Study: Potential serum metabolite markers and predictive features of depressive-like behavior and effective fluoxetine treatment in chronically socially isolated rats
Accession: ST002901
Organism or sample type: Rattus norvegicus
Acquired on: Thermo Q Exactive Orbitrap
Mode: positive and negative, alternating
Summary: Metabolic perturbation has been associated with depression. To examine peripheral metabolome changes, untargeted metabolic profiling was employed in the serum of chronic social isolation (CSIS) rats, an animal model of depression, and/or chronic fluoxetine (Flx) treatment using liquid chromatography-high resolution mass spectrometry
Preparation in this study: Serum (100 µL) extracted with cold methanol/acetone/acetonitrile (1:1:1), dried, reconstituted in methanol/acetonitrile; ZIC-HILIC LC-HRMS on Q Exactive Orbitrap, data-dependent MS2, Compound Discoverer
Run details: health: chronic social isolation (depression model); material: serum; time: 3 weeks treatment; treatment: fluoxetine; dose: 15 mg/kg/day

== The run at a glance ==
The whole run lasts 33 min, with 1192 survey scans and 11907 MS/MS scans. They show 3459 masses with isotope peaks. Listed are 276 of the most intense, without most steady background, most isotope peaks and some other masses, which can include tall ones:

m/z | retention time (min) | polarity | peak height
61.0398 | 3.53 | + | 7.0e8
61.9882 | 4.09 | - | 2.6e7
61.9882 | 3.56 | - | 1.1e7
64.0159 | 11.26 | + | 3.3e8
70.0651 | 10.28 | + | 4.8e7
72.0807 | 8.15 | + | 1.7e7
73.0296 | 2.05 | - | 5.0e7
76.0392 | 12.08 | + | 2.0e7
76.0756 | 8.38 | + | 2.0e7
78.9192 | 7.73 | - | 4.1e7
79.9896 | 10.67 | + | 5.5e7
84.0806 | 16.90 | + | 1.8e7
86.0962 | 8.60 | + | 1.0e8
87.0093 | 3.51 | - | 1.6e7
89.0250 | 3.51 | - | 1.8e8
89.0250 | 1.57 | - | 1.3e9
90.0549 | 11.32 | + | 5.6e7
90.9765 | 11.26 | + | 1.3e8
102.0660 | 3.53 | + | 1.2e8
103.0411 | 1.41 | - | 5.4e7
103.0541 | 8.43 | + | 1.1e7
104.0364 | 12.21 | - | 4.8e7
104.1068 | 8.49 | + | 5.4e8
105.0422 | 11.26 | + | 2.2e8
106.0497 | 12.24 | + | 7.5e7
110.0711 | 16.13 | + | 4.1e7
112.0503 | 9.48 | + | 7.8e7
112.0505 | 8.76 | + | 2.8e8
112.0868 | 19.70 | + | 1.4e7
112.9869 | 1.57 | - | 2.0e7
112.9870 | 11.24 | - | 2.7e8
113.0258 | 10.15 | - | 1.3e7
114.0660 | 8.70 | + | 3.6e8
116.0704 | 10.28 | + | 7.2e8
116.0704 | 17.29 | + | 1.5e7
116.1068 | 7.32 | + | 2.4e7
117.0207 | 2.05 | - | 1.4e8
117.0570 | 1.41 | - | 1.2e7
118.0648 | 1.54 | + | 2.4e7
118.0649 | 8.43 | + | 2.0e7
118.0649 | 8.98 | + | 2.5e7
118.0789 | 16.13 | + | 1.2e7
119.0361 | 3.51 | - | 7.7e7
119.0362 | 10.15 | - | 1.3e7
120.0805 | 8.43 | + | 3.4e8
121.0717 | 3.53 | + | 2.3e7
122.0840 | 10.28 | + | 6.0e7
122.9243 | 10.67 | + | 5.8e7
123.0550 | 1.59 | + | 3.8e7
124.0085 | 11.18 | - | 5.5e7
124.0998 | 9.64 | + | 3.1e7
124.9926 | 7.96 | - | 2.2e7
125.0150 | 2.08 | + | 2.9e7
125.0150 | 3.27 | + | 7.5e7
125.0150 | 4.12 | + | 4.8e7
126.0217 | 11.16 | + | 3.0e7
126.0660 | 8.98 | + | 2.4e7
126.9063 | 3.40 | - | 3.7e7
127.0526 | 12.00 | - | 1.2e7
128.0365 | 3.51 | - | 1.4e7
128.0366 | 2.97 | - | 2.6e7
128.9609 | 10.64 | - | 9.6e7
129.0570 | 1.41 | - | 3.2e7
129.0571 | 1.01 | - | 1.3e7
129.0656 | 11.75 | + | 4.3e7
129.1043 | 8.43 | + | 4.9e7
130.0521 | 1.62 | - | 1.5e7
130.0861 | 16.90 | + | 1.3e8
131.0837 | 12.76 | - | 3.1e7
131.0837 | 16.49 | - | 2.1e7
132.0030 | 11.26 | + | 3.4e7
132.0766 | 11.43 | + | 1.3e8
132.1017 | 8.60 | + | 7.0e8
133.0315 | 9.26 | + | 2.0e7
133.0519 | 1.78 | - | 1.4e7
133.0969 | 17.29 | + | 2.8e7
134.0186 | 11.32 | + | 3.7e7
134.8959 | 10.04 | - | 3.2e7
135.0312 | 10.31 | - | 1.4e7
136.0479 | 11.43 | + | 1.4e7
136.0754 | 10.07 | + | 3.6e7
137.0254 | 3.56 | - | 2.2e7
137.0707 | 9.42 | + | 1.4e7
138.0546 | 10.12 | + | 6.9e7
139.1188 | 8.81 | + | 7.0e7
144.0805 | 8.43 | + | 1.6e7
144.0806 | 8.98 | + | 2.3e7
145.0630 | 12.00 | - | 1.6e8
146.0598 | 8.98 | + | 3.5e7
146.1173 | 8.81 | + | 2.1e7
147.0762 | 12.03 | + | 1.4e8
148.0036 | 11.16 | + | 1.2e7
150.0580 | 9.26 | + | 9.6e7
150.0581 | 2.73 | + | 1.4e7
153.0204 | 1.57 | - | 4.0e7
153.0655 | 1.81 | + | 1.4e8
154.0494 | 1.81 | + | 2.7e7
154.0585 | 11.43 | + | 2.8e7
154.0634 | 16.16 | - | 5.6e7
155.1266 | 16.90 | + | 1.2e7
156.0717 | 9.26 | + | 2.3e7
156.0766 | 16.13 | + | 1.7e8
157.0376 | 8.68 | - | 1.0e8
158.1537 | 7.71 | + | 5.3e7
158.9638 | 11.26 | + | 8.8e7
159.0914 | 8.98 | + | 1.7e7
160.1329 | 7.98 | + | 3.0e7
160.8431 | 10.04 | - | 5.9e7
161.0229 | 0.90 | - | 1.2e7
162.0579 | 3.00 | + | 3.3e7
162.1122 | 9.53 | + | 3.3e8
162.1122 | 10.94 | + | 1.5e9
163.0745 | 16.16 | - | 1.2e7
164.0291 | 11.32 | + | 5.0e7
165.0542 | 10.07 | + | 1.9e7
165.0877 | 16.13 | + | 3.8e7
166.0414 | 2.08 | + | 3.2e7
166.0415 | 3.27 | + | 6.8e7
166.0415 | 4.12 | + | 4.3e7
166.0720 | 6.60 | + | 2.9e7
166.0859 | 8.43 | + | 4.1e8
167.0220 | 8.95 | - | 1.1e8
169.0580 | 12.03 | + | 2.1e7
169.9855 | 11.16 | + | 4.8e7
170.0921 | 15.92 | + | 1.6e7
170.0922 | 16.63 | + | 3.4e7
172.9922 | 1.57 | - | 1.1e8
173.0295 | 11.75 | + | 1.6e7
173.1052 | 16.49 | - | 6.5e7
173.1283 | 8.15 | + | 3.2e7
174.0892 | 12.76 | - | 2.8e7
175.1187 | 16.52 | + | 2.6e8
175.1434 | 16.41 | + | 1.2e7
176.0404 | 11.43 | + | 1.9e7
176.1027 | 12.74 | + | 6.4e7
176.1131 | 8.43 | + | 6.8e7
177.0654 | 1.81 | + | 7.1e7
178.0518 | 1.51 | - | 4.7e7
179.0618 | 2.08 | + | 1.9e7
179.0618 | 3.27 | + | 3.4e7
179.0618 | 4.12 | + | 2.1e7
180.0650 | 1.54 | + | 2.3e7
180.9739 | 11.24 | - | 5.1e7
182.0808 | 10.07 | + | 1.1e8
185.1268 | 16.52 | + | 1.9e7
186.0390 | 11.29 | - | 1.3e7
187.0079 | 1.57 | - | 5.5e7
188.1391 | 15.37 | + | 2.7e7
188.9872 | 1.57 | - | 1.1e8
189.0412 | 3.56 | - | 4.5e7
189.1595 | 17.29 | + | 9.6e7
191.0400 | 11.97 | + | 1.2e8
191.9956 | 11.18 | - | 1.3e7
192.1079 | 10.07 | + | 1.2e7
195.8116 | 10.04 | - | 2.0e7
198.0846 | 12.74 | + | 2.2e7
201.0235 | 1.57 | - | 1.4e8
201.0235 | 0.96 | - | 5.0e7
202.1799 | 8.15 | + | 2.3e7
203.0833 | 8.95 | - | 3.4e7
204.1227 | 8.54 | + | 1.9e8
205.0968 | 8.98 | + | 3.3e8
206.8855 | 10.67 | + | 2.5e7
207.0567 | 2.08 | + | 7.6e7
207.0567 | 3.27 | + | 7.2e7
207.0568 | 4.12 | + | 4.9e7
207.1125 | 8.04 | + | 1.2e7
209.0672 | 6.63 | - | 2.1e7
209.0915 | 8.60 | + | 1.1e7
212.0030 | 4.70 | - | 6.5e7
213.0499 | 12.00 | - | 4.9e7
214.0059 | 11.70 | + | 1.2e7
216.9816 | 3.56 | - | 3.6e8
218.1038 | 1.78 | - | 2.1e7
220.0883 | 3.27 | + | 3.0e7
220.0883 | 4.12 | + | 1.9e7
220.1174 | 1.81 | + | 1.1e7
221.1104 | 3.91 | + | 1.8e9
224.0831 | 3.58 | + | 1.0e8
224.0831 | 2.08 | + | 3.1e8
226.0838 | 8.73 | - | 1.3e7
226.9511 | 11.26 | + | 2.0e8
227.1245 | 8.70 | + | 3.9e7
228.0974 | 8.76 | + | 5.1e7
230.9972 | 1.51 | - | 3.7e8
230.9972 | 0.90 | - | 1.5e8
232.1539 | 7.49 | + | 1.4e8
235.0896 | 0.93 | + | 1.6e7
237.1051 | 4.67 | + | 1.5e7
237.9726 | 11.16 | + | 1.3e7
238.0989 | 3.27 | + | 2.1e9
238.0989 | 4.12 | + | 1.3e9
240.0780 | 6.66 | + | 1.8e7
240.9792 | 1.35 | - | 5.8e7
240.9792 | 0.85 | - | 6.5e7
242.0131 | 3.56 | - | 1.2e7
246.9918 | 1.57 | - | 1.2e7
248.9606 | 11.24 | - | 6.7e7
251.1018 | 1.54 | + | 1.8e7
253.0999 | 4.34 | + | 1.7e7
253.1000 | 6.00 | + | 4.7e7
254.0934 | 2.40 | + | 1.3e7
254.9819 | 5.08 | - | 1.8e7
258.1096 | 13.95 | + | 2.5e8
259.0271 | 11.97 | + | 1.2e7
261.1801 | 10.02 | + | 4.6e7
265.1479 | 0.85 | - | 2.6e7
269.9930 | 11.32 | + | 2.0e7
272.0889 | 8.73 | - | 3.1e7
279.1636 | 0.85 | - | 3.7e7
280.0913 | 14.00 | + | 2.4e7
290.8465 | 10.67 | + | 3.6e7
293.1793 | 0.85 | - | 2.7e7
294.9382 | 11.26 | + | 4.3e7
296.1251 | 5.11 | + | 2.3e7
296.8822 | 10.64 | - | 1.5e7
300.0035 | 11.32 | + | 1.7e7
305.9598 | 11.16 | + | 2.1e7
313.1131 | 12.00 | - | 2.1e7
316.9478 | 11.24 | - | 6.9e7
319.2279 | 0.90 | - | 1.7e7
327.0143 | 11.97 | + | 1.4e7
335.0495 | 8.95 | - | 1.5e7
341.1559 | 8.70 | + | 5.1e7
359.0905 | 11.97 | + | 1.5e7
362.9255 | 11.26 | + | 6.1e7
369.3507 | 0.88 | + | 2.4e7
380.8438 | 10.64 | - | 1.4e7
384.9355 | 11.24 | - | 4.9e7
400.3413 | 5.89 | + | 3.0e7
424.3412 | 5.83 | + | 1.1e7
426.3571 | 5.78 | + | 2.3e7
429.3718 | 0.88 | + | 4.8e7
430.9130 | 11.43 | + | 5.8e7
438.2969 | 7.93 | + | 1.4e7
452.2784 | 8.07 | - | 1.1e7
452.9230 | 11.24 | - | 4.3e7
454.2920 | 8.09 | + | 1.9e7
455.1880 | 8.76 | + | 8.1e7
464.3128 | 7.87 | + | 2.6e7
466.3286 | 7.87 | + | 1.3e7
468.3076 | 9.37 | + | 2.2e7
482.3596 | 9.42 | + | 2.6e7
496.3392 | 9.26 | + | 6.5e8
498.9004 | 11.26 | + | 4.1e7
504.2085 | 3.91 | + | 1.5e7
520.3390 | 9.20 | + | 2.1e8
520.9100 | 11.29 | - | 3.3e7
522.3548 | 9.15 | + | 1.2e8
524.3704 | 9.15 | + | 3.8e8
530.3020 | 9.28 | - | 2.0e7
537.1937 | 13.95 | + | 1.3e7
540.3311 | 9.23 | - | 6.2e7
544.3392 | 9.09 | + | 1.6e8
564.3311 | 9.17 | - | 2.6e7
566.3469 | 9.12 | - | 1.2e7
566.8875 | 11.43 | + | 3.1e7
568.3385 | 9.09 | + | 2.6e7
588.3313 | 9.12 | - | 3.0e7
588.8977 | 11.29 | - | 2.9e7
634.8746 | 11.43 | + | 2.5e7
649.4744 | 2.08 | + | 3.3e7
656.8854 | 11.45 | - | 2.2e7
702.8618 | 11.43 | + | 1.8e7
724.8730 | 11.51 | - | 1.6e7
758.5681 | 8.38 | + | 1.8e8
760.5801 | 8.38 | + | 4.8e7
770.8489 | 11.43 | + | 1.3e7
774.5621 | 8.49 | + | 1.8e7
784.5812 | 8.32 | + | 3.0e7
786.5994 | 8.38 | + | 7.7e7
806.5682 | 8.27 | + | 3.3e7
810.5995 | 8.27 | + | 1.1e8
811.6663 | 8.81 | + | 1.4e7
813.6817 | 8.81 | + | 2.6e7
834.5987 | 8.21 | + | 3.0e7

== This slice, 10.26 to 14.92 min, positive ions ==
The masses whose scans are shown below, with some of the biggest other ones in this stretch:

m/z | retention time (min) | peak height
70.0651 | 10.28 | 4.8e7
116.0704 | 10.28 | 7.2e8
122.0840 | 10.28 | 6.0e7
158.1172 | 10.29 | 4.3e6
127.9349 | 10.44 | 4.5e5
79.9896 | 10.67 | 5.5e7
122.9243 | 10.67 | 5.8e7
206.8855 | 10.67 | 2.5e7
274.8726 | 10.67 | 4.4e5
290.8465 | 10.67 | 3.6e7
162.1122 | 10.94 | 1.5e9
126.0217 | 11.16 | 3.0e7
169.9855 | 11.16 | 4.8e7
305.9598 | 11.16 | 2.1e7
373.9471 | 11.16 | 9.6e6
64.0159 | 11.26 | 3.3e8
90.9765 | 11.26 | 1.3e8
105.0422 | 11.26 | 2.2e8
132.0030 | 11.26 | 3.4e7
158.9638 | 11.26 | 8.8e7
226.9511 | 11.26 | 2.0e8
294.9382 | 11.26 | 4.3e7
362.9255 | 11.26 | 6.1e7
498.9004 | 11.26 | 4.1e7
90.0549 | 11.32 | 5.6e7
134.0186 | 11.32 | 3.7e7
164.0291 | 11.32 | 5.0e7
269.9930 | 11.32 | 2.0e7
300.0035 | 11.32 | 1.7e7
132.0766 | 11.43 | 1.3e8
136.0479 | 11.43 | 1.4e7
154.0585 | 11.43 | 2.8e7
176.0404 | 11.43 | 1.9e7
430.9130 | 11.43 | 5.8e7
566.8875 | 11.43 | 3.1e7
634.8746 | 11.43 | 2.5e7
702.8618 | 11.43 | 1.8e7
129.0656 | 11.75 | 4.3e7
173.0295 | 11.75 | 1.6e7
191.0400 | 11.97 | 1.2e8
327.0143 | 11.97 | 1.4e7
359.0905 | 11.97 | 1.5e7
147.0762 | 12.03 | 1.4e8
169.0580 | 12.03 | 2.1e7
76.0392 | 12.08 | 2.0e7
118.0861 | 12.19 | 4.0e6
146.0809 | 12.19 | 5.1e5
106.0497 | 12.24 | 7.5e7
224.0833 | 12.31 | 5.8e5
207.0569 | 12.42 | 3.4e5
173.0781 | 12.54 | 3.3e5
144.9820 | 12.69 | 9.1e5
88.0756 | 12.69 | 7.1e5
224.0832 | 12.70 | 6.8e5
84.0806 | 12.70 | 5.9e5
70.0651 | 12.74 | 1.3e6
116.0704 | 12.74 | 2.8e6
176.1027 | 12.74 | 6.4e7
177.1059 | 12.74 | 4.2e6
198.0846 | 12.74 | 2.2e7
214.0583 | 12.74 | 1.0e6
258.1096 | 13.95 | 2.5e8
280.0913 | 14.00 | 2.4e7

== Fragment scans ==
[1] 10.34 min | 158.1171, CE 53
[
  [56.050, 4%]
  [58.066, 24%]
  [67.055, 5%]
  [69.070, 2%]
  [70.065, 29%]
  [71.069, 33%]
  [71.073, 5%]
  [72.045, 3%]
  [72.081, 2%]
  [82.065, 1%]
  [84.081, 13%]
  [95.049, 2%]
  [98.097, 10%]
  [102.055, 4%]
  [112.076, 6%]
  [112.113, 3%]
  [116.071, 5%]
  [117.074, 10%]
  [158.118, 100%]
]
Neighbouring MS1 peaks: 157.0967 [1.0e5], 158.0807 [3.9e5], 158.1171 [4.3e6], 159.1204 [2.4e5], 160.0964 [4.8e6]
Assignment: Composition C8H16NO2+; not identified further.
Peak formulas, by exact mass:
  56.050 C3H6N+ loss of C5H10O2
  58.066 C3H8N+ loss of C5H8O2
  67.055 C5H7+ loss of C3H9NO2
  69.070 C5H9+ loss of C3H7NO2
  70.065 C4H8N+ loss of C4H8O2
  72.045 C3H6NO+ loss of C5H10O
  72.081 C4H10N+ loss of C4H6O2
  82.065 C5H8N+ loss of C3H8O2
  84.081 C5H10N+ loss of C3H6O2
  95.049 C6H7O+
  98.097 C6H12N+ loss of C2H4O2
  102.055 C4H8NO2+ loss of C4H8
  112.076 C6H10NO+ loss of C2H6O
  112.113 C7H14N+ loss of CH2O2
  116.071 C5H10NO2+ loss of C3H6
  158.118 C8H16NO2+ precursor

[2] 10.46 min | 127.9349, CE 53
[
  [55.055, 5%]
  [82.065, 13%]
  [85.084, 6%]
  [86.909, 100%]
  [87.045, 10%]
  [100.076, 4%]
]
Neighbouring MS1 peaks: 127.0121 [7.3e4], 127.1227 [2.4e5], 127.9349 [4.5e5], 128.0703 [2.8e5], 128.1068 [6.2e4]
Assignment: Not annotated.

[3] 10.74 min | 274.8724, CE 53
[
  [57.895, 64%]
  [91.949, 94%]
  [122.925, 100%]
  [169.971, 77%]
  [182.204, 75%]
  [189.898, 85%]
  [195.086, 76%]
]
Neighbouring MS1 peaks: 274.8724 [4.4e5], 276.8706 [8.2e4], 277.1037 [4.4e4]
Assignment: Reads as inorganic or metal-containing ion.

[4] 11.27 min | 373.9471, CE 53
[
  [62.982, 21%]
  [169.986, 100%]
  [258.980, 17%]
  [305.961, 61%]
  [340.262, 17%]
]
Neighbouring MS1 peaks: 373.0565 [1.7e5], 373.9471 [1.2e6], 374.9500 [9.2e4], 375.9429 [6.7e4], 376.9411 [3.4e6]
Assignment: Reads as inorganic or metal-containing ion.

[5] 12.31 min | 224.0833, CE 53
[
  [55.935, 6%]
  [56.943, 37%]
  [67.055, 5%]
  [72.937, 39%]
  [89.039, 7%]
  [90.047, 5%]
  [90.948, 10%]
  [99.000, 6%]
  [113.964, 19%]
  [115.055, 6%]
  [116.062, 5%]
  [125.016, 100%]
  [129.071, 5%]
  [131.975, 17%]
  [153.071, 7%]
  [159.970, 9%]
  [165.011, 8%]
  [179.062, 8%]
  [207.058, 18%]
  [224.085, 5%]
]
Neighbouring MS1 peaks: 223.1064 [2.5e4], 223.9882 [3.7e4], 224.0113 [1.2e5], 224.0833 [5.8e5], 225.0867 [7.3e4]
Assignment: Composition C12H15ClNO+; not identified further. Much of the strong signal is not assigned to this ion.

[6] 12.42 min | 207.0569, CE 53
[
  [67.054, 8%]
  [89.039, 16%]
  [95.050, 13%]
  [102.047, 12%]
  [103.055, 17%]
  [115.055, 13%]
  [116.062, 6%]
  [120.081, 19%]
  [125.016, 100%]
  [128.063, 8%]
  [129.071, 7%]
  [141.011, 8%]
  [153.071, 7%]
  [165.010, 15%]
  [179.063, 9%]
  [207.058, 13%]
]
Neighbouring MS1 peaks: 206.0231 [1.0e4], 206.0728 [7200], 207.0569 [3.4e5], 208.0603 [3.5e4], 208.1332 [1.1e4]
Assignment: Precursor loses C3H6 to 165.010. Tentative formulas, best first: C12H12ClO+, score 0.72. Assuming C12H12ClO+: assigned product ions: 179.063 C11H12Cl+, 165.010 C9H6ClO+, 153.071 C12H9+, 141.011 C7H6ClO+, 129.071 C10H9+, 125.016 C7H6Cl+, 115.055 C9H7+, 103.055 C8H7+, 95.050 C6H7O+, 89.039 C7H5+, 67.054 C5H7+.

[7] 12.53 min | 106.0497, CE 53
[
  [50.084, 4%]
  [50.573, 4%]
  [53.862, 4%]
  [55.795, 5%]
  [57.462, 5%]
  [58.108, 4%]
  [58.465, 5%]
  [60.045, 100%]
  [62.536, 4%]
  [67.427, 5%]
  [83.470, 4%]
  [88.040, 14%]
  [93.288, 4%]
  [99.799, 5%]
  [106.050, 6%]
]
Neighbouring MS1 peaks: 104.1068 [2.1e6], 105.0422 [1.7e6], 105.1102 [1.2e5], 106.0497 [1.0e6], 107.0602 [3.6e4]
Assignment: SERINE, NC(CO)C(=O)O; C3H7NO3, [M+H]+. No standard was run.
Peak formulas, by exact mass:
  60.045 C2H6NO+ loss of CH2O2
  88.040 C3H6NO2+ loss of H2O
  106.050 C3H8NO3+ precursor
Candidates for C3H7NO3 [M+H]+, with the chance of each:
  SERINE, NC(CO)C(=O)O 0.92
  other 0.08

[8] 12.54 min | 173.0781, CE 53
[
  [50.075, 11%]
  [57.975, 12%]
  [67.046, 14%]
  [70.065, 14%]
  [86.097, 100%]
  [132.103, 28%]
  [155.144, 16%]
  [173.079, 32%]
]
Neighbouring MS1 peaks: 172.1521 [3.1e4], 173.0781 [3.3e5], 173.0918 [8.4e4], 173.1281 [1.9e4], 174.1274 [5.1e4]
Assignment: Unknown.

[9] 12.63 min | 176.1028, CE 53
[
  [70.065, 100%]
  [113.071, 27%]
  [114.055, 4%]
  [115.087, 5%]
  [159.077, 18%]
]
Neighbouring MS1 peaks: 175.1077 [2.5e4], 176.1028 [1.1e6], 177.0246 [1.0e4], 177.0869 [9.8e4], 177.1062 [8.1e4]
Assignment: Level 2: Citrulline | C6H13N3O3 | [M+H]+ | N=C(O)NCCCC(N)C(=O)O.
Peak formulas, by exact mass:
  70.065 C4H8N+ loss of C2H6N2O3
  113.071 C5H9N2O+ loss of CH5NO2
  114.055 C5H8NO2+ loss of CH6N2O
  115.087 C5H11N2O+ loss of CH3NO2
  159.077 C6H11N2O3+ loss of NH3

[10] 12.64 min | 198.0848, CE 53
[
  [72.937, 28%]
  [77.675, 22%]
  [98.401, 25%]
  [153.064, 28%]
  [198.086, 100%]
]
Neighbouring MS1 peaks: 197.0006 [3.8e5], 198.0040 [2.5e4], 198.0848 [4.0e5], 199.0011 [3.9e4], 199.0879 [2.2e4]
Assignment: Elutes with scan 9, and together they fit one molecule, C6H13N3O3, as [M+H]+ there and [M+Na]+ here. The ion is then C6H13N3NaO3+.

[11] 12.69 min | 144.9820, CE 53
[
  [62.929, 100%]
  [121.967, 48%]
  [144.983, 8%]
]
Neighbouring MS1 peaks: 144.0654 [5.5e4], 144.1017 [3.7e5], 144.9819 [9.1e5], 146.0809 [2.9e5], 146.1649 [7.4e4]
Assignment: Reads as inorganic or metal-containing ion.

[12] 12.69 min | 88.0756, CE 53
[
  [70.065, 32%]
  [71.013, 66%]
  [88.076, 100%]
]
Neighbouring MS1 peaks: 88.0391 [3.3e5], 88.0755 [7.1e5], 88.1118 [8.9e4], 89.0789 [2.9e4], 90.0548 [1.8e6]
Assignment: Ion C4H10NO+, likely [M+H]+ of C4H9NO; structure open.

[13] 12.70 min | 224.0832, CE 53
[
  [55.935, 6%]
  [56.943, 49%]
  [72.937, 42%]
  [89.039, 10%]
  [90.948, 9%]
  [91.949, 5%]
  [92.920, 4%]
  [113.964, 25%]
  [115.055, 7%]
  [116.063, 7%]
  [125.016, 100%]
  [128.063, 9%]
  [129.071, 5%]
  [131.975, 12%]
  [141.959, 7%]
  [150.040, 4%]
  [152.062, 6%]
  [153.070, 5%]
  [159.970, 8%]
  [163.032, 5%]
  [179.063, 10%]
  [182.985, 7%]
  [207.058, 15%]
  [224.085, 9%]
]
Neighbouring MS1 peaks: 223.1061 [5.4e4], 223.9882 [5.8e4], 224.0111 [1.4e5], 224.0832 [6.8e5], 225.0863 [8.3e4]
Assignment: Composition C12H15ClNO+; not identified further. Much of the strong signal is not assigned to this ion.

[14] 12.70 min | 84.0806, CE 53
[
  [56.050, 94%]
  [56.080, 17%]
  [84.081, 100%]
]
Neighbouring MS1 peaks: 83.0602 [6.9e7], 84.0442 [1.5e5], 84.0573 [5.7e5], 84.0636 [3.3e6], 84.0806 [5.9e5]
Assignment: Composition C5H10N+; not identified further. This scan alone may not settle the call. The spectrum may be mixed.
Peak formulas, by exact mass:
  56.050 C3H6N+ loss of C2H4
  84.081 C5H10N+ precursor
Candidates, with the chance of each:
  Pentanenitrile, CCCCC#N as [M+H]+ 0.10
  piperidin-2-ol, OC1CCCCN1 as [M+H-H2O]+ 0.03
  piperidin-4-ol, OC1CCNCC1 as [M+H-H2O]+ 0.03
  Prolinol, OCC1CCCN1 as [M+H-H2O]+ 0.03
  Pentanamide, CCCCC(N)=O as [M+H-H2O]+ 0.03
  other 0.78

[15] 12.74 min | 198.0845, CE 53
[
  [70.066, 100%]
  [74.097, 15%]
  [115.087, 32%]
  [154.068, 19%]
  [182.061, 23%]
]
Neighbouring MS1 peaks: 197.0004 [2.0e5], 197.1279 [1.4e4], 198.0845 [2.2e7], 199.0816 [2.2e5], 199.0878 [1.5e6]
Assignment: Appears at about the same time as scan 9, and together they fit one molecule, C6H13N3O3, as [M+H]+ there and [M+Na]+ here. [M+Na]+ of C6H13N3O3, probably Citrulline, NC(=O)NCCCC(N)C(=O)O. Another ion of the same compound would help confirm this.
Peak formulas, by exact mass:
  70.066 C4H8N+ loss of C2H5N2NaO3
  74.097 C4H12N+ loss of C2HN2NaO3
  115.087 C5H11N2O+ loss of CH2NNaO2

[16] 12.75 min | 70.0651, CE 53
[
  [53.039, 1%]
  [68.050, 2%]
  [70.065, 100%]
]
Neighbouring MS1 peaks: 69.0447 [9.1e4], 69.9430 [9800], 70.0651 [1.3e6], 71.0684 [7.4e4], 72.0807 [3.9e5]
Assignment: Comes out with scan 9, which has this ion among its fragments, so it may be a piece formed before the scan. From this scan alone: Composition C4H8N+; not identified further.

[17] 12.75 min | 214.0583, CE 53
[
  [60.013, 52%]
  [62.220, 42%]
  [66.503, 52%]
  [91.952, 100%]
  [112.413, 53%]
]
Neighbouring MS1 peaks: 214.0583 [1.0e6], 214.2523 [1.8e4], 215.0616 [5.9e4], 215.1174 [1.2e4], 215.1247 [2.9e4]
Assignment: Elutes with scan 9, and the two masses fit one molecule, C6H13N3O3, as [M+H]+ there and [M+K]+ here. That would make the ion C6H13KN3O3+.

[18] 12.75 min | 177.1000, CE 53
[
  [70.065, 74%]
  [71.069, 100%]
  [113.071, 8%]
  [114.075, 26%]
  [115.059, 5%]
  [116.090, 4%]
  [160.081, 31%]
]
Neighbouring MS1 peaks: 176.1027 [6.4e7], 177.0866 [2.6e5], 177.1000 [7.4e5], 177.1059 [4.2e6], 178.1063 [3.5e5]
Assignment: Unassigned. The spectrum may be mixed.

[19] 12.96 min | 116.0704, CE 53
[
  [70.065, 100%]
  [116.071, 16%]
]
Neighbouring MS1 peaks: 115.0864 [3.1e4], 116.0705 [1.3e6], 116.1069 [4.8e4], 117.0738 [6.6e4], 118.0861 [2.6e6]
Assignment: Ion C5H10NO2+, likely [M+H]+ of C5H9NO2; structure open. Class: Carboxylic acids and derivatives.
Peak formulas, by exact mass:
  70.065 C4H8N+ loss of CH2O2
  116.071 C5H10NO2+ precursor
Candidates for C5H9NO2 [M+H]+, with the chance of each:
  Proline, O=C(O)C1CCCN1 0.41
  other 0.59

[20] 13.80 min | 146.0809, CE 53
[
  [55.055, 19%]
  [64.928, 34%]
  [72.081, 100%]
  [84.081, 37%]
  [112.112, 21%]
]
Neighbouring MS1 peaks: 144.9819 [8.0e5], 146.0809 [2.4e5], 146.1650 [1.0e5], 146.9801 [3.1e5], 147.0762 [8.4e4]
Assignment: Ion C6H12NO3+, likely [M+H]+ of C6H11NO3; structure open.
Peak formulas, by exact mass:
  55.055 C4H7+ loss of C2H5NO3
  72.081 C4H10N+ loss of C2H2O3
  84.081 C5H10N+ loss of CH2O3
Candidates for C6H11NO3 [M+H]+, with the chance of each:
  3-amino-4-methyl-2-oxopentanoic acid, CC(C)C(N)C(=O)C(=O)O 0.14
  3-amino-2-oxohexanoic acid, CCCC(N)C(=O)C(=O)O 0.05
  2-formamido-3-methylbutanoic acid, CC(C)C(NC=O)C(=O)O 0.03
  other 0.78

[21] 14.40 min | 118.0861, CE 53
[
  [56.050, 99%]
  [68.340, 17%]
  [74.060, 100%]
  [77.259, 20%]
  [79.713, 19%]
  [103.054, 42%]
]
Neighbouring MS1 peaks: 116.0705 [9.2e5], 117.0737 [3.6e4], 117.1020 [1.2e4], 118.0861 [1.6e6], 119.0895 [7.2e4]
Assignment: Composition C5H12NO2+; not identified further.
Peak formulas, by exact mass:
  56.050 C3H6N+ loss of C2H6O2
  74.060 C3H8NO+ loss of C2H4O

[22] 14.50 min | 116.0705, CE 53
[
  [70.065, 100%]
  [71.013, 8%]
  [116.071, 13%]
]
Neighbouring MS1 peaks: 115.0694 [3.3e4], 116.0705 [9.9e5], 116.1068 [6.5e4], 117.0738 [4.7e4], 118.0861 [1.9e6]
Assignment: Composition C5H10NO2+; not identified further. May be an in-source fragment.
Peak formulas, by exact mass:
  70.065 C4H8N+ loss of CH2O2
  71.013 C3H3O2+ loss of C2H7N
  116.071 C5H10NO2+ precursor

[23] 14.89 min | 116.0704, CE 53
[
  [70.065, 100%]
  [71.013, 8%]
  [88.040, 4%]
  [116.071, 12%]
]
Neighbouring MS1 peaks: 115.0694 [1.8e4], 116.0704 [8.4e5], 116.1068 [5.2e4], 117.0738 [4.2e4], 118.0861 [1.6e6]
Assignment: Composition C5H10NO2+; not identified further. Class: Carboxylic acids and derivatives. May be an in-source fragment.
Peak formulas, by exact mass:
  70.065 C4H8N+ loss of CH2O2
  71.013 C3H3O2+ loss of C2H7N
  88.040 C3H6NO2+ loss of C2H4
  116.071 C5H10NO2+ precursor

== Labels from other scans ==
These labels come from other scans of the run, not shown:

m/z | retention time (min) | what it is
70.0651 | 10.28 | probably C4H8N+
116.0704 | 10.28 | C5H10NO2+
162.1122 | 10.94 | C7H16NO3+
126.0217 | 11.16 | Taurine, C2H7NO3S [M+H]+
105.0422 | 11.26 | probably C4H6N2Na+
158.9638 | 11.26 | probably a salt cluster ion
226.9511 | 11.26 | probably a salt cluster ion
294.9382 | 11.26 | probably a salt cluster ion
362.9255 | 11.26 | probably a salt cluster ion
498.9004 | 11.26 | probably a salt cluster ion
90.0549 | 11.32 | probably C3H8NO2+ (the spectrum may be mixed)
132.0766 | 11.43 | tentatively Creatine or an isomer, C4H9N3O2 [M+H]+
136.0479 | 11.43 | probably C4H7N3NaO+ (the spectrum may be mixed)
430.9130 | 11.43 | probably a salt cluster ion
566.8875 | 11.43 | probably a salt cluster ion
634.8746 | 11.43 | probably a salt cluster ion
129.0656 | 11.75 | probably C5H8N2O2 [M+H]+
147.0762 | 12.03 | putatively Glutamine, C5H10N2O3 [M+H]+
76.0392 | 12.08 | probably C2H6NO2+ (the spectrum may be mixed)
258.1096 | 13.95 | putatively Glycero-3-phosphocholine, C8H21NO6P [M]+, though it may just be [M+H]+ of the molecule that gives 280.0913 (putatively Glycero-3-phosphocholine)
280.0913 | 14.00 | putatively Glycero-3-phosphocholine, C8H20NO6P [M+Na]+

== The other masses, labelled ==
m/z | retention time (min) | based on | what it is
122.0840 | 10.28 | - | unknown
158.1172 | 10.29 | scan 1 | C8H16NO2+
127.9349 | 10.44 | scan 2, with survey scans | probably an isotope peak of 125.9375
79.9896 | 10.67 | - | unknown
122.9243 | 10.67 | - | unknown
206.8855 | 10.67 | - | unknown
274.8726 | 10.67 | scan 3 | probably an inorganic or metal-containing ion
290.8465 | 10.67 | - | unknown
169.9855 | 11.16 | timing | probably [M+2Na-H]+ of the molecule that gives 126.0217 (Taurine)
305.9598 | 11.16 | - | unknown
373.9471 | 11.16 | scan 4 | probably an inorganic or metal-containing ion
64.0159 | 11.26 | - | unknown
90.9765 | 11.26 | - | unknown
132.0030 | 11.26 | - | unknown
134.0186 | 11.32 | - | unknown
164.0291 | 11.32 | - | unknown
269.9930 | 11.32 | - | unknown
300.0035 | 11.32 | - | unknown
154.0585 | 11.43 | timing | probably [M+Na]+ of the molecule that gives 132.0766 (tentatively Creatine or an isomer)
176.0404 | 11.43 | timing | probably [M+2Na-H]+ of the molecule that gives 132.0766 (tentatively Creatine or an isomer)
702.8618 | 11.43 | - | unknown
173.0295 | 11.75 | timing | probably [M+2Na-H]+ of the molecule that gives 129.0656 (C5H8N2O2)
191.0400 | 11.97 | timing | probably [M+2Na-H]+ of the molecule that gives 147.0762 (putatively Glutamine)
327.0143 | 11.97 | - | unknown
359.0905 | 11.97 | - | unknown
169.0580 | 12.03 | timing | probably [M+Na]+ of the molecule that gives 147.0762 (putatively Glutamine)
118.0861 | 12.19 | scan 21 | C5H12NO2+
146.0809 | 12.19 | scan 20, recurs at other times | probably C6H11NO3 [M+H]+ (perhaps background, or a peak's tail)
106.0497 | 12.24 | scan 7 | SERINE, C3H7NO3 [M+H]+
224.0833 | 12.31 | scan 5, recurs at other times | probably C12H15ClNO+ (the spectrum may be mixed) (perhaps background, or a peak's tail)
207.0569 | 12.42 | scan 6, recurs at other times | unknown (perhaps background, or a peak's tail)
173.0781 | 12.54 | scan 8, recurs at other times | unknown (perhaps background, or a peak's tail)
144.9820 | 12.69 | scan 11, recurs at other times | probably an inorganic or metal-containing ion (perhaps background, or a peak's tail)
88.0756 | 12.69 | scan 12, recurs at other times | probably C4H9NO [M+H]+ (perhaps background, or a peak's tail)
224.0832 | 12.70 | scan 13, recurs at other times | probably C12H15ClNO+ (the spectrum may be mixed) (perhaps background, or a peak's tail)
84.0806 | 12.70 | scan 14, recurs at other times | probably C5H10N+ (the spectrum may be mixed) (perhaps background, or a peak's tail)
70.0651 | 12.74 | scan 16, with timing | C4H8N+, probably an in-source fragment of the molecule that gives 176.1027 (putatively Citrulline)
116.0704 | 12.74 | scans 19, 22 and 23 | probably C5H9NO2 [M+H]+
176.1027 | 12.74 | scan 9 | putatively Citrulline, C6H13N3O3 [M+H]+
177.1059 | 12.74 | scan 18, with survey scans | probably an isotope peak of 176.1027
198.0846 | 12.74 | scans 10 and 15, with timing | probably [M+Na]+ of the molecule that gives 176.1027 (putatively Citrulline)
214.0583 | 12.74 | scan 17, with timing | probably [M+K]+ of the molecule that gives 176.1027 (putatively Citrulline)

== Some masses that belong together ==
- At 11.16 min, 2 masses probably come from one molecule, Taurine (C2H7NO3S): 126.0217 [M+H]+ and 169.9855 [M+2Na-H]+.
- At 11.43 min, 3 masses probably come from one molecule, tentatively Creatine or an isomer (C4H9N3O2): 132.0766 [M+H]+, 154.0585 [M+Na]+ and 176.0404 [M+2Na-H]+.
- At 11.75 min, 2 masses probably come from one molecule, C5H8N2O2: 129.0656 [M+H]+ and 173.0295 [M+2Na-H]+.
- At 12.03 min, 3 masses probably come from one molecule, putatively Glutamine (C5H10N2O3): 147.0762 [M+H]+, 169.0580 [M+Na]+ and 191.0400 [M+2Na-H]+.
- At 12.74 min, 4 masses probably come from one molecule, putatively Citrulline (C6H13N3O3): 176.1027 [M+H]+, 198.0846 [M+Na]+, 214.0583 [M+K]+ and 70.0651 fragment.